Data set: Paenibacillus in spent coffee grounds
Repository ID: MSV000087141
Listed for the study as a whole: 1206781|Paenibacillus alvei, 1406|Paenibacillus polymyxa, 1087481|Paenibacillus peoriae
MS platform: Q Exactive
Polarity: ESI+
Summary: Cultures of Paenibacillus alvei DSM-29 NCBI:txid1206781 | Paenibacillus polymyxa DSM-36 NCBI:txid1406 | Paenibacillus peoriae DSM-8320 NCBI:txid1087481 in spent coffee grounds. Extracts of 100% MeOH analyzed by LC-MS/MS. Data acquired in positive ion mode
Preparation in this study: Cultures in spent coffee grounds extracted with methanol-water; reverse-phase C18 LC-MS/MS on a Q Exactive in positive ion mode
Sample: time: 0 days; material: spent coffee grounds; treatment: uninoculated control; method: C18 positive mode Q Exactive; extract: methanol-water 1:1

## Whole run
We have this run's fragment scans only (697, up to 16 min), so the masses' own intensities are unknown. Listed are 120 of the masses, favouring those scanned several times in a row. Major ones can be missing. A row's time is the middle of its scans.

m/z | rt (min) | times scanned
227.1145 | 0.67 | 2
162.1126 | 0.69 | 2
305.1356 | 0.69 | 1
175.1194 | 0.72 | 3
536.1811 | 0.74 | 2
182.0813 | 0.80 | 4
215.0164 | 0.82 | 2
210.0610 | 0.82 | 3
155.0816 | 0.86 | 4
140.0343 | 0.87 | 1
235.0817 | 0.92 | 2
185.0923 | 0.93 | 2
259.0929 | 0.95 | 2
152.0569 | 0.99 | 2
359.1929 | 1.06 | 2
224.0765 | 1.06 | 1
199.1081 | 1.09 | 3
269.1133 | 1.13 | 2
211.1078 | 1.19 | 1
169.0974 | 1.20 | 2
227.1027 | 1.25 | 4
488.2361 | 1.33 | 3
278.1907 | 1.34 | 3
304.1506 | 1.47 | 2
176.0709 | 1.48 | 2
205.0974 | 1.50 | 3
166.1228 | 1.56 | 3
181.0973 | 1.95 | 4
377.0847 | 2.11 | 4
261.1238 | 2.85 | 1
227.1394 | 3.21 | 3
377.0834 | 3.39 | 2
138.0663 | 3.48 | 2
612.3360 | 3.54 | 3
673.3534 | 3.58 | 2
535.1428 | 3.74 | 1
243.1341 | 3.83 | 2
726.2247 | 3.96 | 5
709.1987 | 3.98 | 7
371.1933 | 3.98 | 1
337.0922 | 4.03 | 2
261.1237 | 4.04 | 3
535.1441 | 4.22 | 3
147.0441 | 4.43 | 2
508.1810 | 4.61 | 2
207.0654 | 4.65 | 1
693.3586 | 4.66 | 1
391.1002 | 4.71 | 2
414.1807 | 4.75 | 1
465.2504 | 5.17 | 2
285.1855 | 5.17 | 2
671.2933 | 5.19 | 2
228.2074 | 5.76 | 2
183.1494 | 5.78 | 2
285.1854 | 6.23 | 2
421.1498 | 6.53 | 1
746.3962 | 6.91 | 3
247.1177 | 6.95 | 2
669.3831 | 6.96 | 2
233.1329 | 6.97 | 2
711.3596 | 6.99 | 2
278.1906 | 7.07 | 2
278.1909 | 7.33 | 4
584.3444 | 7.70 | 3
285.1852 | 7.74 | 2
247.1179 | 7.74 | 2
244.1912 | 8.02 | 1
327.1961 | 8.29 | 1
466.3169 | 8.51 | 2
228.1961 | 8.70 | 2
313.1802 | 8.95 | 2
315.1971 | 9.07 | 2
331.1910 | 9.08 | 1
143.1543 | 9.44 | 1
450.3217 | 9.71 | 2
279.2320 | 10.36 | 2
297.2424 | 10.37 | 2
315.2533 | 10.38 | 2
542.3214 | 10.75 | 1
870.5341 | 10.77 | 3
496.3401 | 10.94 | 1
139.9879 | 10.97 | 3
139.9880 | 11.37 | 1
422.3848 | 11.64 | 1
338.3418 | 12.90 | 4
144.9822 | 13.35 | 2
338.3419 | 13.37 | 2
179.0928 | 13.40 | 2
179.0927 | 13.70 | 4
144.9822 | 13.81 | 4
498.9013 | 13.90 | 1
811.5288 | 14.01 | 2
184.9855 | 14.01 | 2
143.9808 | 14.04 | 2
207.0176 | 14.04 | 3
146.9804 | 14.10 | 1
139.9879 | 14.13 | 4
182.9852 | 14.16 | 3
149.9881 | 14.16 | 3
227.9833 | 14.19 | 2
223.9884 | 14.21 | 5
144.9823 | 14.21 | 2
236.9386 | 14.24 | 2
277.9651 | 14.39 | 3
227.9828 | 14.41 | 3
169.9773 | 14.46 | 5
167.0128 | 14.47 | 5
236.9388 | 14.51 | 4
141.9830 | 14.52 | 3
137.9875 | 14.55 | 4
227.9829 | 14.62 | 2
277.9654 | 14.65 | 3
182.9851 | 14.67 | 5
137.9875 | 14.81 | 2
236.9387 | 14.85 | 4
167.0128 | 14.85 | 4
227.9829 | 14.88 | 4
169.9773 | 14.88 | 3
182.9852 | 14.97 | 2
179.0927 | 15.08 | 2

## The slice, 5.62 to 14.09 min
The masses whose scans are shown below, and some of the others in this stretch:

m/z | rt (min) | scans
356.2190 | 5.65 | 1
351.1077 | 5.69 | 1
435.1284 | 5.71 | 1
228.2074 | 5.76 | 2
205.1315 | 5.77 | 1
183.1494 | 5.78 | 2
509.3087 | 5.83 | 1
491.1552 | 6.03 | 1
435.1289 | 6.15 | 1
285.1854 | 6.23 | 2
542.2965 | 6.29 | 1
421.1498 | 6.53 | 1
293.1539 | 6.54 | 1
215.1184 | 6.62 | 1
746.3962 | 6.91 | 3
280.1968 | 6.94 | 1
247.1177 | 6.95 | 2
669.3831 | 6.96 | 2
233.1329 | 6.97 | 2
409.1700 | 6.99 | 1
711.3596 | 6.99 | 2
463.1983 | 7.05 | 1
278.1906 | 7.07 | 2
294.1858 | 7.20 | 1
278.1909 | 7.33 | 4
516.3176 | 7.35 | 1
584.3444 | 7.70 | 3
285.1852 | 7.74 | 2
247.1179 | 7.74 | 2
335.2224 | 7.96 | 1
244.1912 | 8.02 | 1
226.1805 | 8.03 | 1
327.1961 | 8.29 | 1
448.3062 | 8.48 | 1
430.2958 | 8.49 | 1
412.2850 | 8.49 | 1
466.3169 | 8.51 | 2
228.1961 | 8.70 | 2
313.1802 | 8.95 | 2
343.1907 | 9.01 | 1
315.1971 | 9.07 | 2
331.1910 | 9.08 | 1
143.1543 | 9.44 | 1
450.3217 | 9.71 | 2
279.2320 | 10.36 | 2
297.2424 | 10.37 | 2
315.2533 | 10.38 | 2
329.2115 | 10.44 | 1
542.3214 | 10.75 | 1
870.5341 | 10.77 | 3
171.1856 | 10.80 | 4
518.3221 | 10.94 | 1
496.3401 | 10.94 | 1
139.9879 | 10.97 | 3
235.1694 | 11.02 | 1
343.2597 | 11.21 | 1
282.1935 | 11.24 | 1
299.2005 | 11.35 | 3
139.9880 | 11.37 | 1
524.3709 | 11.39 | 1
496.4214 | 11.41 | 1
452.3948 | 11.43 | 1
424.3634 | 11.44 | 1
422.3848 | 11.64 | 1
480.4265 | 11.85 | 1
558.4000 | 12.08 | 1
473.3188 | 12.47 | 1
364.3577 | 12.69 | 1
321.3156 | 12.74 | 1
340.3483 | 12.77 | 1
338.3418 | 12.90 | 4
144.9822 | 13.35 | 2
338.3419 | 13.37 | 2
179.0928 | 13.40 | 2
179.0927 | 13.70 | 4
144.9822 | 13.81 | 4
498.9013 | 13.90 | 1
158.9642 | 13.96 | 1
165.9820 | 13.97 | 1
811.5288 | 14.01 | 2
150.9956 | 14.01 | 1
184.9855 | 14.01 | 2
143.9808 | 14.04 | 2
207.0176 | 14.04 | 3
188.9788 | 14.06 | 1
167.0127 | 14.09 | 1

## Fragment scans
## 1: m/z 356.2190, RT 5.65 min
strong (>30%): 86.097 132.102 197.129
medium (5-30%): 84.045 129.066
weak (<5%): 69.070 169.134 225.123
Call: The ion is C17H30N3O5+.
Peaks: m/z 84.045 C4H6NO+; m/z 86.097 C5H12N+; m/z 129.066 C5H9N2O2+; m/z 132.102 C6H14NO2+; m/z 197.129 C10H17N2O2+

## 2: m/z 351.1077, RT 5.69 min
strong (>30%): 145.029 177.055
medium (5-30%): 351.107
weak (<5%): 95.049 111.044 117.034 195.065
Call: The ion is C17H19O8+. Likely class: Cinnamic acids and derivatives.
Peaks: m/z 145.029 C9H5O2+; m/z 177.055 C10H9O3+; m/z 351.107 C17H19O8+ (precursor)

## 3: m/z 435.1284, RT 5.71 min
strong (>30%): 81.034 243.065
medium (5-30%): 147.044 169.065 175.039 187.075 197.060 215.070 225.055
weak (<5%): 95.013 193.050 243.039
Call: The ion is C21H23O10+.
Peaks: m/z 81.034 C5H5O+; m/z 147.044 C9H7O2+; m/z 169.065 C12H9O+; m/z 175.039 C10H7O3+; m/z 187.075 C12H11O2+; m/z 197.060 C13H9O2+; m/z 215.070 C13H11O3+; m/z 225.055 C14H9O3+; m/z 243.065 C14H11O4+

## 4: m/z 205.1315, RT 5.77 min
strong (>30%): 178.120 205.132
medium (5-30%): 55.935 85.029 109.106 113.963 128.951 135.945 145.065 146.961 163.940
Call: The ion is C10H18N2NaO+. Another ion of the same compound would help confirm this.

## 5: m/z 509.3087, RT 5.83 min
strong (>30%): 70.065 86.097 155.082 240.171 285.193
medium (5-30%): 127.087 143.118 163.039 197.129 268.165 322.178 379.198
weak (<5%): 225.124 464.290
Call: Fragments with one fitting formula: 155.082 C7H11N2O2+, 143.118 C7H15N2O+, 127.087 C6H11N2O+, 86.097 C5H12N+, 70.065 C4H8N+. Tentative formulas, best first: C24H41N6O6+, score 0.23. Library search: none.

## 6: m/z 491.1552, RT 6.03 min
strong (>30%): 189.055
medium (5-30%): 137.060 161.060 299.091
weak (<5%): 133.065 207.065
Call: Best ion formula, uncertain: C24H27O11+.
Peaks: m/z 137.060 C8H9O2+; m/z 161.060 C10H9O2+; m/z 189.055 C11H9O3+; m/z 299.091 C17H15O5+

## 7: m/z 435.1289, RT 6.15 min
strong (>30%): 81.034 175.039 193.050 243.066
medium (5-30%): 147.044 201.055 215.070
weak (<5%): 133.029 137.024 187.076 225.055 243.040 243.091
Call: The ion is C21H23O10+.
Peaks: m/z 81.034 C5H5O+; m/z 137.024 C7H5O3+; m/z 147.044 C9H7O2+; m/z 175.039 C10H7O3+; m/z 193.050 C10H9O4+; m/z 201.055 C12H9O3+; m/z 215.070 C13H11O3+; m/z 243.066 C14H11O4+

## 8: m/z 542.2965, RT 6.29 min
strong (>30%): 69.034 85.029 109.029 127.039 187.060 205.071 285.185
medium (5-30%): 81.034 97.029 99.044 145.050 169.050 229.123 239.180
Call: C27H44NO10+; most likely C27H40O10 as [M+NH4]+. No structure assigned.
Peaks: m/z 69.034 C4H5O+; m/z 81.034 C5H5O+; m/z 85.029 C4H5O2+; m/z 97.029 C5H5O2+; m/z 99.044 C5H7O2+; m/z 109.029 C6H5O2+; m/z 127.039 C6H7O3+; m/z 145.050 C6H9O4+; m/z 169.050 C8H9O4+; m/z 187.060 C8H11O5+; m/z 205.071 C8H13O6+; m/z 229.123 C15H17O2+; m/z 239.180 C18H23+; m/z 285.185 C19H25O2+

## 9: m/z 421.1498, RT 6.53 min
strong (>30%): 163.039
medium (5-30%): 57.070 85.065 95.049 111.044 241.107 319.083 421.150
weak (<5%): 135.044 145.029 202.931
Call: The ion is C21H25O9+.
Peaks: m/z 57.070 C4H9+; m/z 85.065 C5H9O+; m/z 95.049 C6H7O+; m/z 111.044 C6H7O2+; m/z 163.039 C9H7O3+; m/z 241.107 C12H17O5+; m/z 421.150 C21H25O9+ (precursor)

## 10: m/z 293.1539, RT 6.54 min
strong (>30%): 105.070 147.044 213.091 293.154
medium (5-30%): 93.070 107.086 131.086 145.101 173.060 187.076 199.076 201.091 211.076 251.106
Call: Best ion formula, uncertain: C20H21O2+.
Peaks: m/z 93.070 C7H9+; m/z 105.070 C8H9+; m/z 107.086 C8H11+; m/z 131.086 C10H11+; m/z 145.101 C11H13+; m/z 147.044 C9H7O2+; m/z 173.060 C11H9O2+; m/z 187.076 C12H11O2+; m/z 199.076 C13H11O2+ loss of C7H10; m/z 201.091 C13H13O2+ loss of C7H8; m/z 211.076 C14H11O2+ loss of C6H10; m/z 213.091 C14H13O2+ loss of C6H8; m/z 251.106 C17H15O2+ loss of C3H6; m/z 293.154 C20H21O2+ (precursor)

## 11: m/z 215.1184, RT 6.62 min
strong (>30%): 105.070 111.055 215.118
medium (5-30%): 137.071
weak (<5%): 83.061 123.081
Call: The ion is C13H15N2O+.
Peaks: m/z 105.070 C8H9+; m/z 111.055 C5H7N2O+; m/z 123.081 C8H11O+ loss of C5H4N2; m/z 137.071 C7H9N2O+ loss of C6H6; m/z 215.118 C13H15N2O+ (precursor)

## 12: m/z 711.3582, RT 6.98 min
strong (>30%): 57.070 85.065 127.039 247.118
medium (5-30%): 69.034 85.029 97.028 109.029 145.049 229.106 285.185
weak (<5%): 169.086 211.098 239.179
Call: The ion is C36H55O14+.
Peaks: m/z 57.070 C4H9+; m/z 69.034 C4H5O+; m/z 85.029 C4H5O2+; m/z 85.065 C5H9O+; m/z 97.028 C5H5O2+; m/z 109.029 C6H5O2+; m/z 127.039 C6H7O3+; m/z 145.049 C6H9O4+; m/z 211.098 C11H15O4+; m/z 229.106 C11H17O5+; m/z 247.118 C11H19O6+; m/z 285.185 C19H25O2+

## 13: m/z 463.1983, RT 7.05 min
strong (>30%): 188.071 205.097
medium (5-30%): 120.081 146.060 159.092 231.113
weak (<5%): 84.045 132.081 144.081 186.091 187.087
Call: The ion is C25H27N4O5+. Likely class: Carboxylic acids and derivatives.
Peaks: m/z 120.081 C8H10N+; m/z 146.060 C9H8NO+; m/z 159.092 C10H11N2+; m/z 188.071 C11H10NO2+; m/z 205.097 C11H13N2O2+; m/z 231.113 C13H15N2O2+

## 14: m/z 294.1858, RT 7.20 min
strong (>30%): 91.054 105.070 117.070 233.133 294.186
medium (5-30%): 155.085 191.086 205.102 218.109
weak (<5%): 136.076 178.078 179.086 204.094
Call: The ion is C20H24NO+. Likely class: Dibenzocycloheptenes.
Peaks: m/z 91.054 C7H7+; m/z 105.070 C8H9+; m/z 117.070 C9H9+; m/z 155.085 C12H11+; m/z 191.086 C15H11+; m/z 205.102 C16H13+ loss of C4H11NO; m/z 233.133 C18H17+ loss of C2H7NO; m/z 294.186 C20H24NO+ (precursor)

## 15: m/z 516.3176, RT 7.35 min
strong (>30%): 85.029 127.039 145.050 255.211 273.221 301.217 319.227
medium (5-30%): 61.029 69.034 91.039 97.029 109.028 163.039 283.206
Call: C26H46NO9+; most likely C26H42O9 as [M+NH4]+. No structure assigned.
Peaks: m/z 61.029 C2H5O2+; m/z 69.034 C4H5O+; m/z 85.029 C4H5O2+; m/z 91.039 C3H7O3+; m/z 97.029 C5H5O2+; m/z 109.028 C6H5O2+; m/z 127.039 C6H7O3+; m/z 145.050 C6H9O4+; m/z 163.039 C9H7O3+; m/z 255.211 C19H27+; m/z 273.221 C19H29O+; m/z 283.206 C20H27O+; m/z 319.227 C20H31O3+

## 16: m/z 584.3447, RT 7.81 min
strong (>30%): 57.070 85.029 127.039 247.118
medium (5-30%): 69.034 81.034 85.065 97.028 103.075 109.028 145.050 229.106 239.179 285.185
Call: Tentatively C=C1C2CCC3C4(C)CC(OC5OC(COC(=O)CC(C)C)C(O)C(O)C5O)CC(C(=O)O)C4CCC3(C2)C1O or a related isomer (C30H46O10, [M+NH4]+).
Chance of each structure for C30H46O10 [M+NH4]+: C=C1C2CCC3C4(C)CC(OC5OC(COC(=O)CC(C)C)C(O)C(O)C5O)CC(C(=O)O)C4CCC3(C2)C1O 31%; C=C1C2CCC3C4(C)CC(OC5OC(CO)C(O)C(O)C5OC(=O)CC(C)C)CC(C(=O)O)C4CCC3(C2)C1O 30%; other 39%
Peaks: m/z 57.070 C4H9+; m/z 69.034 C4H5O+; m/z 81.034 C5H5O+; m/z 85.029 C4H5O2+; m/z 85.065 C5H9O+; m/z 97.028 C5H5O2+; m/z 103.075 C5H11O2+; m/z 109.028 C6H5O2+; m/z 127.039 C6H7O3+; m/z 145.050 C6H9O4+; m/z 229.106 C11H17O5+; m/z 239.179 C18H23+; m/z 247.118 C11H19O6+; m/z 285.185 C19H25O2+

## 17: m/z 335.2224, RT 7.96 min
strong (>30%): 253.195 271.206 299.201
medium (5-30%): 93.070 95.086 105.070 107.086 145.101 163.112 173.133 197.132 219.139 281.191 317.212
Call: The ion is C20H31O4+.
Peaks: m/z 93.070 C7H9+; m/z 95.086 C7H11+; m/z 105.070 C8H9+; m/z 107.086 C8H11+; m/z 145.101 C11H13+; m/z 163.112 C11H15O+; m/z 173.133 C13H17+; m/z 219.139 C14H19O2+; m/z 253.195 C19H25+; m/z 271.206 C19H27O+ loss of CH2O2 + H2O; m/z 281.191 C20H25O+ loss of 3 H2O; m/z 299.201 C20H27O2+ loss of 2 H2O; m/z 317.212 C20H29O3+ loss of H2O

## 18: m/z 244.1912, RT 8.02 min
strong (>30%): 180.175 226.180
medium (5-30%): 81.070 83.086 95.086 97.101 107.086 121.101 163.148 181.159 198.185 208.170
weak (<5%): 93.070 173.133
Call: C13H26NO3+; most likely C13H25NO3 as [M+H]+. No structure assigned. Likely class: Fatty Acyls.
Chance of each structure for C13H25NO3 [M+H]+: 13-amino-13-oxotridecanoic acid, NC(=O)CCCCCCCCCCCC(=O)O (in silico) 21%; other 79%
Peaks: m/z 81.070 C6H9+; m/z 83.086 C6H11+; m/z 95.086 C7H11+; m/z 97.101 C7H13+; m/z 107.086 C8H11+; m/z 121.101 C9H13+; m/z 163.148 C12H19+; m/z 173.133 C13H17+; m/z 180.175 C12H22N+ loss of CH2O2 + H2O; m/z 181.159 C12H21O+ loss of CH5NO2; m/z 198.185 C12H24NO+ loss of CH2O2; m/z 208.170 C13H22NO+ loss of 2 H2O; m/z 226.180 C13H24NO2+ loss of H2O

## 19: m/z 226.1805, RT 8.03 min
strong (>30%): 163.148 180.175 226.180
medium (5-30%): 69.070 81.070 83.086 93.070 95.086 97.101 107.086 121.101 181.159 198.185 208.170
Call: Comes out with scan 18, and the two masses fit one molecule, C13H25NO3, as [M+H]+ there and [M+H-H2O]+ here. That would make the ion C13H24NO2+.
Peaks: m/z 69.070 C5H9+; m/z 81.070 C6H9+; m/z 83.086 C6H11+; m/z 93.070 C7H9+; m/z 95.086 C7H11+; m/z 97.101 C7H13+; m/z 107.086 C8H11+; m/z 121.101 C9H13+; m/z 163.148 C12H19+ loss of CH5NO2; m/z 180.175 C12H22N+ loss of CH2O2; m/z 181.159 C12H21O+ loss of CH3NO; m/z 226.180 C13H24NO2+ (precursor)

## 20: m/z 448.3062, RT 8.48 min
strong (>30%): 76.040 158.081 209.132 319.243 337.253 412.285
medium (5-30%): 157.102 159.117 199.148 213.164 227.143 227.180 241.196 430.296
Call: Neutral formula C26H43NO6 ([M+H-H2O]+); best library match glycocholic acid, SMILES CC(CCC(=O)NCC(=O)O)C1CCC2C3C(O)CC4CC(O)CCC4(C)C3CC(O)C12C. Isomers are not excluded.
Peaks: m/z 76.040 C2H6NO2+; m/z 157.102 C12H13+; m/z 158.081 C7H12NO3+ (*C(C)CCC(=O)NCC(=O)O); m/z 159.117 C12H15+; m/z 199.148 C15H19+; m/z 209.132 C16H17+; m/z 213.164 C16H21+; m/z 227.143 C16H19O+; m/z 227.180 C17H23+; m/z 241.196 C18H25+; m/z 319.243 C24H31+; m/z 337.253 C24H33O+; m/z 412.285 C26H38NO3+ loss of 2 H2O; m/z 430.296 C26H40NO4+ loss of H2O

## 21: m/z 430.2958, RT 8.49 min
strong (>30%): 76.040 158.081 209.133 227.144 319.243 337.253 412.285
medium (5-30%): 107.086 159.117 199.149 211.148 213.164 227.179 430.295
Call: Elutes with scan 20, and the two masses fit one molecule, C26H43NO6, as [M+H-H2O]+ there and [M+H-2H2O]+ here. So this ion is probably C26H40NO4+.
Peaks: m/z 76.040 C2H6NO2+; m/z 107.086 C8H11+; m/z 158.081 C7H12NO3+; m/z 159.117 C12H15+; m/z 199.149 C15H19+; m/z 209.133 C16H17+; m/z 211.148 C16H19+; m/z 213.164 C16H21+; m/z 227.144 C16H19O+; m/z 227.179 C17H23+; m/z 319.243 C24H31+; m/z 337.253 C24H33O+ loss of C2H7NO3; m/z 412.285 C26H38NO3+ loss of H2O; m/z 430.295 C26H40NO4+ (precursor)

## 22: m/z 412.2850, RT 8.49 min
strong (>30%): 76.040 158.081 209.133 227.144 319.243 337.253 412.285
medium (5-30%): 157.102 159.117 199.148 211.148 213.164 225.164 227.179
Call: The ion is C26H38NO3+. Likely class: Steroids and steroid derivatives. May be an in-source fragment.
Peaks: m/z 76.040 C2H6NO2+; m/z 157.102 C12H13+; m/z 158.081 C7H12NO3+; m/z 159.117 C12H15+; m/z 199.148 C15H19+; m/z 209.133 C16H17+; m/z 211.148 C16H19+; m/z 213.164 C16H21+; m/z 225.164 C17H21+; m/z 227.144 C16H19O+; m/z 227.179 C17H23+; m/z 319.243 C24H31+ loss of C2H7NO3; m/z 337.253 C24H33O+ loss of C2H5NO2; m/z 412.285 C26H38NO3+ (precursor)

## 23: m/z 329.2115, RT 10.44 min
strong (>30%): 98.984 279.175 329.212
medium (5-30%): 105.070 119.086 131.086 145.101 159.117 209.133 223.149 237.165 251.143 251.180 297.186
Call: The ion is C21H29O3+.
Peaks: m/z 105.070 C8H9+; m/z 119.086 C9H11+; m/z 131.086 C10H11+; m/z 145.101 C11H13+; m/z 159.117 C12H15+; m/z 209.133 C16H17+; m/z 223.149 C17H19+; m/z 237.165 C18H21+ loss of C3H8O3; m/z 251.143 C18H19O+; m/z 251.180 C19H23+ loss of C2H6O3; m/z 279.175 C20H23O+; m/z 297.186 C20H25O2+ loss of CH4O; m/z 329.212 C21H29O3+ (precursor)

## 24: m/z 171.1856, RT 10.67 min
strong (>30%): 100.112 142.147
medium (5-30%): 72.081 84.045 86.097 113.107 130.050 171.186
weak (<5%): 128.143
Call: C10H23N2+; most likely C10H22N2 as [M+H]+. No structure assigned.
Chance of each structure for C10H22N2 [M+H]+: N,N,N',N'-tetraethylethene-1,2-diamine, CCN(C=CN(CC)CC)CC 17%; other 83%
Peaks: m/z 72.081 C4H10N+ loss of C6H13N; m/z 86.097 C5H12N+ loss of C5H11N; m/z 100.112 C6H14N+ loss of C4H9N; m/z 113.107 C6H13N2+ loss of C4H10; m/z 171.186 C10H23N2+ (precursor)

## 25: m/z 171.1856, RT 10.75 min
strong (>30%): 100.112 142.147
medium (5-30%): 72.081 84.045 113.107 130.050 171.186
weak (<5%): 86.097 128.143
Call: C10H23N2+; most likely C10H22N2 as [M+H]+. No structure assigned.
Chance of each structure for C10H22N2 [M+H]+: N,N,N',N'-tetraethylethene-1,2-diamine, CCN(C=CN(CC)CC)CC 17%; other 83%
Peaks: m/z 72.081 C4H10N+ loss of C6H13N; m/z 86.097 C5H12N+ loss of C5H11N; m/z 100.112 C6H14N+ loss of C4H9N; m/z 113.107 C6H13N2+ loss of C4H10; m/z 171.186 C10H23N2+ (precursor)

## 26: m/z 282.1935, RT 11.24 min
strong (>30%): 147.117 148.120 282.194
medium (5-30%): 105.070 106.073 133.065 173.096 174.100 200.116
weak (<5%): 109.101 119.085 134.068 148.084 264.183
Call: Best ion formula, uncertain: C20H25O+. The selected precursor is its M+1 isotope peak.

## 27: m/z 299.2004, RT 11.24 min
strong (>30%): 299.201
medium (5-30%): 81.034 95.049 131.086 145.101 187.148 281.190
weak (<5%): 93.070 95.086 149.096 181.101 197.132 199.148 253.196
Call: The ion is C20H27O2+.
Peaks: m/z 81.034 C5H5O+; m/z 93.070 C7H9+; m/z 95.049 C6H7O+; m/z 95.086 C7H11+; m/z 131.086 C10H11+; m/z 145.101 C11H13+; m/z 149.096 C10H13O+; m/z 181.101 C14H13+; m/z 187.148 C14H19+; m/z 199.148 C15H19+; m/z 253.196 C19H25+ loss of CH2O2; m/z 281.190 C20H25O+ loss of H2O; m/z 299.201 C20H27O2+ (precursor)

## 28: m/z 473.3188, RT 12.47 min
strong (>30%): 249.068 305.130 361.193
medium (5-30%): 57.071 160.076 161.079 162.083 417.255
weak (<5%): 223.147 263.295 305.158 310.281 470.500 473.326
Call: C29H46O3P+; most likely C29H45O3P as [M+H]+. No structure assigned. Likely class: Benzene and substituted derivatives.
Chance of each structure for C29H45O3P [M+H]+: CC(C)(C)c1ccc(OP(C)(=O)Oc2ccc(C(C)(C)C)cc2C(C)(C)C)c(C(C)(C)C)c1 25%; bis(2,4-ditert-butylphenyl) methyl phosphite, COP(Oc1ccc(C(C)(C)C)cc1C(C)(C)C)Oc1ccc(C(C)(C)C)cc1C(C)(C)C 14%; Cc1cc(C(C)(C)C)c(OP(O)Oc2ccc(C(C)(C)C)cc2C(C)(C)C)c(C(C)(C)C)c1 11%; other 50%
Peaks: m/z 57.071 C4H9+; m/z 249.068 C13H14O3P+; m/z 305.130 C17H22O3P+; m/z 361.193 C21H30O3P+; m/z 417.255 C25H38O3P+ loss of C4H8

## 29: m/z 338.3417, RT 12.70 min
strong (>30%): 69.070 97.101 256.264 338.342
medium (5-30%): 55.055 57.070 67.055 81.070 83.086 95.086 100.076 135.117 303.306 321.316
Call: The ion is C22H44NO+. May be an in-source fragment.
Peaks: m/z 55.055 C4H7+; m/z 57.070 C4H9+; m/z 67.055 C5H7+; m/z 69.070 C5H9+; m/z 81.070 C6H9+; m/z 83.086 C6H11+; m/z 95.086 C7H11+; m/z 97.101 C7H13+; m/z 100.076 C5H10NO+; m/z 135.117 C10H15+; m/z 256.264 C16H34NO+ loss of C6H10; m/z 303.306 C22H39+ loss of H2O + NH3; m/z 321.316 C22H41O+ loss of NH3; m/z 338.342 C22H44NO+ (precursor)

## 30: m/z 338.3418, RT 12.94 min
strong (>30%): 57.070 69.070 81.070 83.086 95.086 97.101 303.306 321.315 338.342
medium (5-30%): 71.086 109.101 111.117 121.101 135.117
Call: C22H43NO, seen as [M+H]+: FA 22:1 amide.
Peaks: m/z 57.070 C4H9+; m/z 69.070 C5H9+; m/z 71.086 C5H11+; m/z 81.070 C6H9+; m/z 83.086 C6H11+; m/z 95.086 C7H11+; m/z 97.101 C7H13+; m/z 109.101 C8H13+; m/z 111.117 C8H15+; m/z 121.101 C9H13+; m/z 135.117 C10H15+; m/z 303.306 C22H39+ loss of H2O + NH3; m/z 321.315 C22H41O+ loss of NH3; m/z 338.342 C22H44NO+ (precursor)

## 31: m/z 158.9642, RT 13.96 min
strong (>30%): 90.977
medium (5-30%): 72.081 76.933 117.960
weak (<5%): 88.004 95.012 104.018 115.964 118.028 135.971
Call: Likely salt cluster ion.

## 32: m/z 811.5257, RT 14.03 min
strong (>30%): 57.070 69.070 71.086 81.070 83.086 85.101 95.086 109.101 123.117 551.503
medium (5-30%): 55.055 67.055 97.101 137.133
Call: Fragments with one fitting formula: 137.133 C10H17+, 123.117 C9H15+, 109.101 C8H13+, 97.101 C7H13+, 95.086 C7H11+, 85.101 C6H13+, 83.086 C6H11+, 81.070 C6H9+, 71.086 C5H11+, 69.070 C5H9+, 67.055 C5H7+, 57.070 C4H9+. No confident formula. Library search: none.

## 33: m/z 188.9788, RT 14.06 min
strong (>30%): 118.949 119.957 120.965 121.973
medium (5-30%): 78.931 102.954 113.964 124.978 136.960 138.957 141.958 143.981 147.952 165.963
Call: Likely inorganic or metal-containing ion.

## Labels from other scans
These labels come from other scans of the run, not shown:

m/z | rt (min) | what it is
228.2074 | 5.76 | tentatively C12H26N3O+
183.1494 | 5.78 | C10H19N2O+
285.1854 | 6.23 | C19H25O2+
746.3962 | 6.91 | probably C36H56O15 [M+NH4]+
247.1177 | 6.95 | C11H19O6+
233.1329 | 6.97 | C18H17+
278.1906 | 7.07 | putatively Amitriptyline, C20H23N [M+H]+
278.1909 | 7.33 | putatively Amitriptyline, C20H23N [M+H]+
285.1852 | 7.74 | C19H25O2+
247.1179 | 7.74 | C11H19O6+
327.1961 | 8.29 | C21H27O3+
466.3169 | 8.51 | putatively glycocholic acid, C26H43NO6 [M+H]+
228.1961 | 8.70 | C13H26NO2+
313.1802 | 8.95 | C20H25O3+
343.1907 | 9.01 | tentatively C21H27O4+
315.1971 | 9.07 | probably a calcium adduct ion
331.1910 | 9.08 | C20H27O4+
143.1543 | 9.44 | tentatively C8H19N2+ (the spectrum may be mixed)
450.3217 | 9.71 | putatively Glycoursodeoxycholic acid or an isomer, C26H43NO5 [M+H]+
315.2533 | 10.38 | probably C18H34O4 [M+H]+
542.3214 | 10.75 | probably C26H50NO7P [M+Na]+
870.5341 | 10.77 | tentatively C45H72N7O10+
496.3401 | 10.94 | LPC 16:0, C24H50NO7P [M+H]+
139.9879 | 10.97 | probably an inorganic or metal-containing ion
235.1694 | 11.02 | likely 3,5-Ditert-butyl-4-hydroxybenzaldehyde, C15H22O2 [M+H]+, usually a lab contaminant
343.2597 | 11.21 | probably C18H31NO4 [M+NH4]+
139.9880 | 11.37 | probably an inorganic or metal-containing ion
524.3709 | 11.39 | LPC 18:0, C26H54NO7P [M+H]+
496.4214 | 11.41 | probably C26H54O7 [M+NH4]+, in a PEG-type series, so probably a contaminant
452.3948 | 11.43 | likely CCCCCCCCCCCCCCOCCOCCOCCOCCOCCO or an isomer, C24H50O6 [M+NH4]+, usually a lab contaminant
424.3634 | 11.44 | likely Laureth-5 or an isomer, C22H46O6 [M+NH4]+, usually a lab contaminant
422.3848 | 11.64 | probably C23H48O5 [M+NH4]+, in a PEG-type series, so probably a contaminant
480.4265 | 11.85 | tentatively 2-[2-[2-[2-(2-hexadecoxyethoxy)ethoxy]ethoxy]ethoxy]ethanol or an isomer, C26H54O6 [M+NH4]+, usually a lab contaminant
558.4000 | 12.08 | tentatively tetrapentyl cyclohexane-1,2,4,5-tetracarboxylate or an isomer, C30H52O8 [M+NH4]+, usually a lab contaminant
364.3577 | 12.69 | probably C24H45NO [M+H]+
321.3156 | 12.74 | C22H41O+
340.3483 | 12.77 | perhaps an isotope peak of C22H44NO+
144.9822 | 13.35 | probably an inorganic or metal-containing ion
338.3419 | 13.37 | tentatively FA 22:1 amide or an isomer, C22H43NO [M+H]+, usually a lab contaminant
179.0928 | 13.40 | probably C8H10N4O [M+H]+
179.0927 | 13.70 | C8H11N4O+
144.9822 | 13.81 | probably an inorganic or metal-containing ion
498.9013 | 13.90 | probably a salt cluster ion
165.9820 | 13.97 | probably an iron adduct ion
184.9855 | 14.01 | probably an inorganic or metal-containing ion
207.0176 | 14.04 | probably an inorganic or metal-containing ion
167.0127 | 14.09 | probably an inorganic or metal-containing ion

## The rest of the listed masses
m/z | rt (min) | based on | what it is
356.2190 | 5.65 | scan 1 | C17H30N3O5+
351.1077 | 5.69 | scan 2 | C17H19O8+
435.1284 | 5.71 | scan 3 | C21H23O10+
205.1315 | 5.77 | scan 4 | probably C10H18N2NaO+
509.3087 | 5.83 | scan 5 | not assigned
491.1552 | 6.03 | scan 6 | tentatively C24H27O11+
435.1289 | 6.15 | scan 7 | C21H23O10+
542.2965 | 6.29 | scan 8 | probably C27H40O10 [M+NH4]+
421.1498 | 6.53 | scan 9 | C21H25O9+
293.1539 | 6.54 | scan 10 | tentatively C20H21O2+
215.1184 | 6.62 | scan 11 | C13H15N2O+
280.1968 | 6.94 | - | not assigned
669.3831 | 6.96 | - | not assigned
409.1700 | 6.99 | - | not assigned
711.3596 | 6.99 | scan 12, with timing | probably [M+H-H2O]+ of the molecule that gives 746.3962 (C36H56O15)
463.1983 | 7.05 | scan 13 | C25H27N4O5+
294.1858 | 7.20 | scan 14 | C20H24NO+
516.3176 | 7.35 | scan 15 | probably C26H42O9 [M+NH4]+
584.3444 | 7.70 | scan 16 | tentatively C=C1C2CCC3C4(C)CC(OC5OC(COC(=O)CC(C)C)C(O)C(O)C5O)CC(C(=O)O)C4CCC3(C2)C1O or an isomer, C30H46O10 [M+NH4]+
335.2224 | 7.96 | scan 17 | C20H31O4+
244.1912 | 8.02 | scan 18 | probably C13H25NO3 [M+H]+
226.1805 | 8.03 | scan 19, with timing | probably [M+H-H2O]+ of the molecule that gives 244.1912 (C13H25NO3)
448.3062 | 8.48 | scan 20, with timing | probably [M+H-H2O]+ of the molecule that gives 466.3169 (putatively glycocholic acid)
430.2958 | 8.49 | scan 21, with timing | probably [M+H-2H2O]+ of the molecule that gives 466.3169 (putatively glycocholic acid)
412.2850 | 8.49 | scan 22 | C26H38NO3+
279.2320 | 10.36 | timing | probably [M+H-2H2O]+ of the molecule that gives 315.2533 (C18H34O4)
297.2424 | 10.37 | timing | probably [M+H-H2O]+ of the molecule that gives 315.2533 (C18H34O4)
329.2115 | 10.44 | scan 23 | C21H29O3+
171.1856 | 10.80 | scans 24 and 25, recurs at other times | probably C10H22N2 [M+H]+ (perhaps background, or a peak's tail)
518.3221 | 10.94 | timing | probably [M+Na]+ of the molecule that gives 496.3401 (LPC 16:0)
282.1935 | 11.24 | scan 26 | perhaps an isotope peak of C20H25O+
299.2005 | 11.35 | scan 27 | C20H27O2+
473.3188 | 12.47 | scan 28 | probably C29H45O3P [M+H]+
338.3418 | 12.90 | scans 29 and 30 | putatively FA 22:1 amide, C22H43NO [M+H]+, usually a lab contaminant
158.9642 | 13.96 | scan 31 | probably a salt cluster ion
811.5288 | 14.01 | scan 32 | not assigned
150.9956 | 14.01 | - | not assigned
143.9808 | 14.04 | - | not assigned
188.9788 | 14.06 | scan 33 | probably an inorganic or metal-containing ion

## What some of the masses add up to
- At 6.91 min, 2 masses probably come from one molecule, C36H56O15: 746.3962 [M+NH4]+ and 711.3596 [M+H-H2O]+.
- At 8.02 min, 2 masses probably come from one molecule, C13H25NO3: 244.1912 [M+H]+ and 226.1805 [M+H-H2O]+.
- At 8.51 min, 3 masses probably come from one molecule, putatively glycocholic acid (C26H43NO6): 466.3169 [M+H]+, 448.3062 [M+H-H2O]+ and 430.2958 [M+H-2H2O]+.
- At 10.38 min, 3 masses probably come from one molecule, C18H34O4: 315.2533 [M+H]+, 297.2424 [M+H-H2O]+ and 279.2320 [M+H-2H2O]+.
- At 10.94 min, 2 masses probably come from one molecule, LPC 16:0 (C24H50NO7P): 496.3401 [M+H]+ and 518.3221 [M+Na]+.